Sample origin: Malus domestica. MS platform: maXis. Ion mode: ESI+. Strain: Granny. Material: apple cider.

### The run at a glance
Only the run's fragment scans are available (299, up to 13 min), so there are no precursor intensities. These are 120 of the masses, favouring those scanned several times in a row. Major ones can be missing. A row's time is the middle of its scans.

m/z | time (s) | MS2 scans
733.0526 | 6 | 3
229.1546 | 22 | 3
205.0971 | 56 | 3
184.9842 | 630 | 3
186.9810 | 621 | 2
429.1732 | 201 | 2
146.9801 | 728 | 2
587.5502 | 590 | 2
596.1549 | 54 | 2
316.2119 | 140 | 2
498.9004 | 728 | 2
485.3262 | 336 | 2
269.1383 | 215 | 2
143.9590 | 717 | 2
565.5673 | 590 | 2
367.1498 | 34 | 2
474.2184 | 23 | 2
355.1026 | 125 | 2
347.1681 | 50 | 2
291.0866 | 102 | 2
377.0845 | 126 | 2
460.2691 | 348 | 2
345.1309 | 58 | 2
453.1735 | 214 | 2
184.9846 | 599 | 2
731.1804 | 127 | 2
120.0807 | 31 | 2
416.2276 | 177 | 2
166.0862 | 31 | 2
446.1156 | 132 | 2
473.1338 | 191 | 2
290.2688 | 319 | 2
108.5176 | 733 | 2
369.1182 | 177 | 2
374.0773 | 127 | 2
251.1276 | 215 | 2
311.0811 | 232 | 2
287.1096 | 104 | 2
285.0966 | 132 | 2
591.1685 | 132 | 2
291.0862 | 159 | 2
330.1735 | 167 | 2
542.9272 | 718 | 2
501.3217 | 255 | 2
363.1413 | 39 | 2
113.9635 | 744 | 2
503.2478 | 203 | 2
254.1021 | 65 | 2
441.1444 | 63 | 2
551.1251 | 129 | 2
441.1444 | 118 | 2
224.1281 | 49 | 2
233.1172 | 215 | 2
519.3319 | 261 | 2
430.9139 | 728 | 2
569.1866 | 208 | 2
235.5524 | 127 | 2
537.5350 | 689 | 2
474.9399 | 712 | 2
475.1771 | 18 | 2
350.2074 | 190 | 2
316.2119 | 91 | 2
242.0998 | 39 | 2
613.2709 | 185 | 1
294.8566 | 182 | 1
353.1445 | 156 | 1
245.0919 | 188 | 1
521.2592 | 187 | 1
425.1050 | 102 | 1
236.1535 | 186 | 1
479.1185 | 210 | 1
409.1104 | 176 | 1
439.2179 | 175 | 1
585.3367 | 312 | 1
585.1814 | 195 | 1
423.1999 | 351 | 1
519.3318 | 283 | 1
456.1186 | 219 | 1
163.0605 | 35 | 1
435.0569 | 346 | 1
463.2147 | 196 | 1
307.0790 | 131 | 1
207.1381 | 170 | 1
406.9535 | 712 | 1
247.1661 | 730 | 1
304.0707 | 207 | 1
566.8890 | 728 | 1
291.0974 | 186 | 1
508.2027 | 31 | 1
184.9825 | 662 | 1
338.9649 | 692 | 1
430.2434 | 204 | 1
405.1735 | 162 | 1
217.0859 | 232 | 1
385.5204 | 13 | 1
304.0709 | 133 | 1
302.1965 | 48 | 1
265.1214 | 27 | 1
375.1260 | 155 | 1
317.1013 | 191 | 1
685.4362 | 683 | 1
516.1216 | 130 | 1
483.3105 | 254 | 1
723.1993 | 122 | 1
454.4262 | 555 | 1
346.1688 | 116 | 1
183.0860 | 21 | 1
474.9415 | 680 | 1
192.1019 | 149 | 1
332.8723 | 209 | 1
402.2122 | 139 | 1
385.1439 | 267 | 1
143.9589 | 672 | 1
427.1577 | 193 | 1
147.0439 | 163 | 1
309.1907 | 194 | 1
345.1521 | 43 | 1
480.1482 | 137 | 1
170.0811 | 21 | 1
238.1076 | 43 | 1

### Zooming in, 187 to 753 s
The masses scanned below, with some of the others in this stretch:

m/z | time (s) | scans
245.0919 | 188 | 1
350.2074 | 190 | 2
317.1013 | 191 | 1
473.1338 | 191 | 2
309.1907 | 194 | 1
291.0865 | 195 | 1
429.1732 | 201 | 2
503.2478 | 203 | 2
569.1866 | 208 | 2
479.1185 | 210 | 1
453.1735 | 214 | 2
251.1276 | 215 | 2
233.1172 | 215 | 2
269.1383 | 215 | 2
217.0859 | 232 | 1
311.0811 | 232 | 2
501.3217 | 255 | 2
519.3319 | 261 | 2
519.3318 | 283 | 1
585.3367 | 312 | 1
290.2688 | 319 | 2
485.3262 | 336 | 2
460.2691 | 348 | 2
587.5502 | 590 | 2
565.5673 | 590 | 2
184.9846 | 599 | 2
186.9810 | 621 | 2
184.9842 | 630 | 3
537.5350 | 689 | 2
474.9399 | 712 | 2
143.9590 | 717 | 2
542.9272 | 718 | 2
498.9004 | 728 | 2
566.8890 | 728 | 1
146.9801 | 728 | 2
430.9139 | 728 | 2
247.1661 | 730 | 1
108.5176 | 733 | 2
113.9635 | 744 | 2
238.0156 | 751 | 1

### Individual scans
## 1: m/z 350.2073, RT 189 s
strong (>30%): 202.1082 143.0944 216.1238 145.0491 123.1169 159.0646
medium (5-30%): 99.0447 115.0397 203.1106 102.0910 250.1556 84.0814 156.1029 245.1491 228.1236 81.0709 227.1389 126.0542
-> Ion C18H28N3O4+, likely [M+H]+ of C18H27N3O4; structure open. A better scan would help confirm this.
Assigned peaks:
- 84.0814 C5H10N+
- 99.0447 C5H7O2+
- 102.0910 C5H12NO+
- 115.0397 C5H7O3+
- 123.1169 C9H15+
- 126.0542 C6H8NO2+
- 145.0491 C6H9O4+
- 159.0646 C7H11O4+
- 216.1238 C10H18NO4+
- 227.1389 C11H19N2O3+
- 228.1236 C11H18NO4+
- 245.1491 C11H21N2O4+
- 250.1556 C13H20N3O2+

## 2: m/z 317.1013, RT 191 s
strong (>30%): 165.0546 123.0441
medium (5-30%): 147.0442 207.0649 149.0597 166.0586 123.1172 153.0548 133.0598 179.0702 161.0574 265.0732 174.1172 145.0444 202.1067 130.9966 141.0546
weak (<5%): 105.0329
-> Ion C17H17O6+, likely [M+H]+ of C17H16O6; structure open.
Assigned peaks:
- 105.0329 C7H5O+
- 123.0441 C7H7O2+
- 130.9966 C4H3O5+
- 141.0546 C7H9O3+
- 147.0442 C9H7O2+
- 149.0597 C9H9O2+
- 153.0548 C8H9O3+
- 165.0546 C9H9O3+
- 179.0702 C10H11O3+
- 207.0649 C11H11O4+

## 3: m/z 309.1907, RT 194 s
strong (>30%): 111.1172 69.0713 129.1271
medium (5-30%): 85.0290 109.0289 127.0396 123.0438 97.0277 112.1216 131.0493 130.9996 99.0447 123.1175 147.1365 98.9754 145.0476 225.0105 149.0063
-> Ion C14H29O7+, likely [M+H]+ of C14H28O7; structure open.
Assigned peaks:
- 85.0290 C4H5O2+
- 97.0277 C5H5O2+
- 99.0447 C5H7O2+
- 109.0289 C6H5O2+
- 111.1172 C8H15+
- 123.0438 C7H7O2+
- 123.1175 C9H15+
- 127.0396 C6H7O3+
- 129.1271 C8H17O+
- 131.0493 C9H7O+

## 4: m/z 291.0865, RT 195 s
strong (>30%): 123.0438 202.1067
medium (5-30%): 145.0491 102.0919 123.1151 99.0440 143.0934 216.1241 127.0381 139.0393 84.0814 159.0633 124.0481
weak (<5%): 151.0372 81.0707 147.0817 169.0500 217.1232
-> Ion C15H15O6+, likely [M+H]+ of C15H14O6; structure open.
Assigned peaks:
- 81.0707 C6H9+
- 99.0440 C5H7O2+
- 123.0438 C7H7O2+
- 127.0381 C6H7O3+
- 139.0393 C7H7O3+
- 145.0491 C6H9O4+
- 169.0500 C8H9O4+
Structure candidates for C15H14O6 [M+H]+, most likely first:
- 10% 3-Hydroxyphloretin, O=C(CCc1ccc(O)c(O)c1)c1c(O)cc(O)cc1O
- 90% something else

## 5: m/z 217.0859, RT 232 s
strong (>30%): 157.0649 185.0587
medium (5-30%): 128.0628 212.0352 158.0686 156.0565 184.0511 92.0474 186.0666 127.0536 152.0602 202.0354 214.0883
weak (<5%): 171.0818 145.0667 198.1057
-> Ion C13H13O3+, likely [M+H]+ of C13H12O3; structure open.
Assigned peaks:
- 127.0536 C10H7+ loss of C3H6O3
- 128.0628 C10H8+•
- 157.0649 C11H9O+ loss of C2H4O2
- 185.0587 C12H9O2+ loss of CH4O

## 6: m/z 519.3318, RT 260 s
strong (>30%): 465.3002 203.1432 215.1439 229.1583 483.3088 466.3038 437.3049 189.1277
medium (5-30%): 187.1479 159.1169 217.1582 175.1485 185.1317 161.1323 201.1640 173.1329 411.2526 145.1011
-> Ion C30H47O7+, likely [M+H]+ of C30H46O7; structure open.
Assigned peaks:
- 145.1011 C11H13+
- 159.1169 C12H15+
- 161.1323 C12H17+
- 173.1329 C13H17+
- 175.1485 C13H19+
- 185.1317 C14H17+
- 187.1479 C14H19+
- 189.1277 C13H17O+
- 201.1640 C15H21+
- 203.1432 C14H19O+
- 217.1582 C15H21O+
- 229.1583 C16H21O+
- 437.3049 C29H41O3+
- 465.3002 C30H41O4+ loss of 3 H2O
- 483.3088 C30H43O5+ loss of 2 H2O

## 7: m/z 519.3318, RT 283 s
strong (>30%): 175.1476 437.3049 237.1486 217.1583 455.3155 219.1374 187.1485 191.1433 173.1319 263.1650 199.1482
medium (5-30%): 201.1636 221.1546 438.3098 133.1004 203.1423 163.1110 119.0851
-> Ion C30H47O7+, likely [M+H]+ of C30H46O7; structure open.
Assigned peaks:
- 119.0851 C9H11+
- 133.1004 C10H13+
- 163.1110 C11H15O+
- 173.1319 C13H17+
- 175.1476 C13H19+
- 187.1485 C14H19+
- 191.1433 C13H19O+
- 199.1482 C15H19+
- 201.1636 C15H21+
- 203.1423 C14H19O+
- 217.1583 C15H21O+
- 219.1374 C14H19O2+
- 237.1486 C14H21O3+
- 263.1650 C16H23O3+
- 437.3049 C29H41O3+
- 455.3155 C29H43O4+ loss of CH2O2 + H2O

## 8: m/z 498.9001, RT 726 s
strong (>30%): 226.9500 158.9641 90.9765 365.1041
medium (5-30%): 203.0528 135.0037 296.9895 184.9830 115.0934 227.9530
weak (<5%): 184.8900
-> Likely salt cluster ion.

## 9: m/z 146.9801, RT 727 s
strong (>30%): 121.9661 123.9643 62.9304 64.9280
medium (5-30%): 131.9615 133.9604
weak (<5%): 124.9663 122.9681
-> Likely inorganic or metal-containing ion.

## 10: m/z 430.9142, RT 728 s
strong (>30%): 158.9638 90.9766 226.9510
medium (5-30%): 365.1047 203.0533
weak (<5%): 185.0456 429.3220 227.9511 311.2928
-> Likely salt cluster ion.

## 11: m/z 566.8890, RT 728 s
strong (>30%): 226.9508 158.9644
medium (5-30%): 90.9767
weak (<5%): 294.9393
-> Likely salt cluster ion.

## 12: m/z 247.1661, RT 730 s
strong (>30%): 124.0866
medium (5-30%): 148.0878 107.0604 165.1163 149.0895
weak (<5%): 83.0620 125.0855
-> Ion formula probably C12H19N6+. The call may need more than this one scan.
Assigned peaks:
- 107.0604 C6H7N2+
- 124.0866 C6H10N3+

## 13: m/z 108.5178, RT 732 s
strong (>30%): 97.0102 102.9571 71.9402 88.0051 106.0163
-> Likely inorganic or metal-containing ion. A better scan would help confirm this.

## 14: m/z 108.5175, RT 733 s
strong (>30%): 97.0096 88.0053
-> Likely inorganic or metal-containing ion. A better scan would help confirm this.

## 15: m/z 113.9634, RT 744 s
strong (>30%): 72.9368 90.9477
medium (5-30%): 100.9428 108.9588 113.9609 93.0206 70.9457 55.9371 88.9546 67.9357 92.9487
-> Likely inorganic or metal-containing ion.

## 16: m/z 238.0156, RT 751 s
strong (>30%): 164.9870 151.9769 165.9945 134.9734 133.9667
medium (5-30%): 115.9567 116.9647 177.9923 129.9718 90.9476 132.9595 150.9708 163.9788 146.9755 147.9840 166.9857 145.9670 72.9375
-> Likely inorganic or metal-containing ion.

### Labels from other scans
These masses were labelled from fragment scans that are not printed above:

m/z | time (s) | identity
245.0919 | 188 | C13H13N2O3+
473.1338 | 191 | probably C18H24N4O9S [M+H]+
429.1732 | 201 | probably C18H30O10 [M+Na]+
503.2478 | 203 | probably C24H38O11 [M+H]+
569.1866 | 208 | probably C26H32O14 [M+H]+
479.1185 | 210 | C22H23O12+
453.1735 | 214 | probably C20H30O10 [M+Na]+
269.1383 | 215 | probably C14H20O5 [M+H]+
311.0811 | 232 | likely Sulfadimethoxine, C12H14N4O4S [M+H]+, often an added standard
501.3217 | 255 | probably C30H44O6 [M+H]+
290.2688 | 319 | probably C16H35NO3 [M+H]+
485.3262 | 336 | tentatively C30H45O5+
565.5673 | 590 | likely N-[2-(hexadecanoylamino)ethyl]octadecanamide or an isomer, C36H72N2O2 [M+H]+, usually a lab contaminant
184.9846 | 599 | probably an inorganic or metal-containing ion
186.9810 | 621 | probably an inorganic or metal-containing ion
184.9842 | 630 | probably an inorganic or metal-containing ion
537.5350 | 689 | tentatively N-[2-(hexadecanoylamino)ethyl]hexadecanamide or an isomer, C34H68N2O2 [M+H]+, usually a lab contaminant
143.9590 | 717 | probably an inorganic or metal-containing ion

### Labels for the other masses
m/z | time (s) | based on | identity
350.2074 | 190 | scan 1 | probably C18H27N3O4 [M+H]+
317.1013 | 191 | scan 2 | probably C17H16O6 [M+H]+
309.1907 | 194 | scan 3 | probably C14H28O7 [M+H]+
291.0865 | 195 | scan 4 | probably C15H14O6 [M+H]+
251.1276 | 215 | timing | probably [M+H-H2O]+ of the molecule that gives 269.1383 (C14H20O5)
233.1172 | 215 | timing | probably [M+H-2H2O]+ of the molecule that gives 269.1383 (C14H20O5)
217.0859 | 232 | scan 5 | probably C13H12O3 [M+H]+
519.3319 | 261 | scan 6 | probably C30H46O7 [M+H]+
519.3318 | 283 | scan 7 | probably C30H46O7 [M+H]+
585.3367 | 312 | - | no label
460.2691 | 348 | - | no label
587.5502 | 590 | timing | probably [M+Na]+ of the molecule that gives 565.5673 (likely N-[2-(hexadecanoylamino)ethyl]octadecanamide or an isomer), usually a lab contaminant
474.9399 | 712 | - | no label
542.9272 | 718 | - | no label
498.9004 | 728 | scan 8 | probably a salt cluster ion
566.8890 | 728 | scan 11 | probably a salt cluster ion
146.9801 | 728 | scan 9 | probably an inorganic or metal-containing ion
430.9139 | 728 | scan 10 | probably a salt cluster ion
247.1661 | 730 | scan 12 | tentatively C12H19N6+
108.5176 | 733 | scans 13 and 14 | probably an inorganic or metal-containing ion
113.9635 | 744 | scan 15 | probably an inorganic or metal-containing ion
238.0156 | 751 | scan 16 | probably an inorganic or metal-containing ion

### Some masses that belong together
- At 215 s, 3 masses probably come from one molecule, C14H20O5: 269.1383 [M+H]+, 251.1276 [M+H-H2O]+ and 233.1172 [M+H-2H2O]+.
- At 590 s, 2 masses probably come from one molecule, likely N-[2-(hexadecanoylamino)ethyl]octadecanamide or an isomer (C36H72N2O2), usually a lab contaminant: 565.5673 [M+H]+ and 587.5502 [M+Na]+.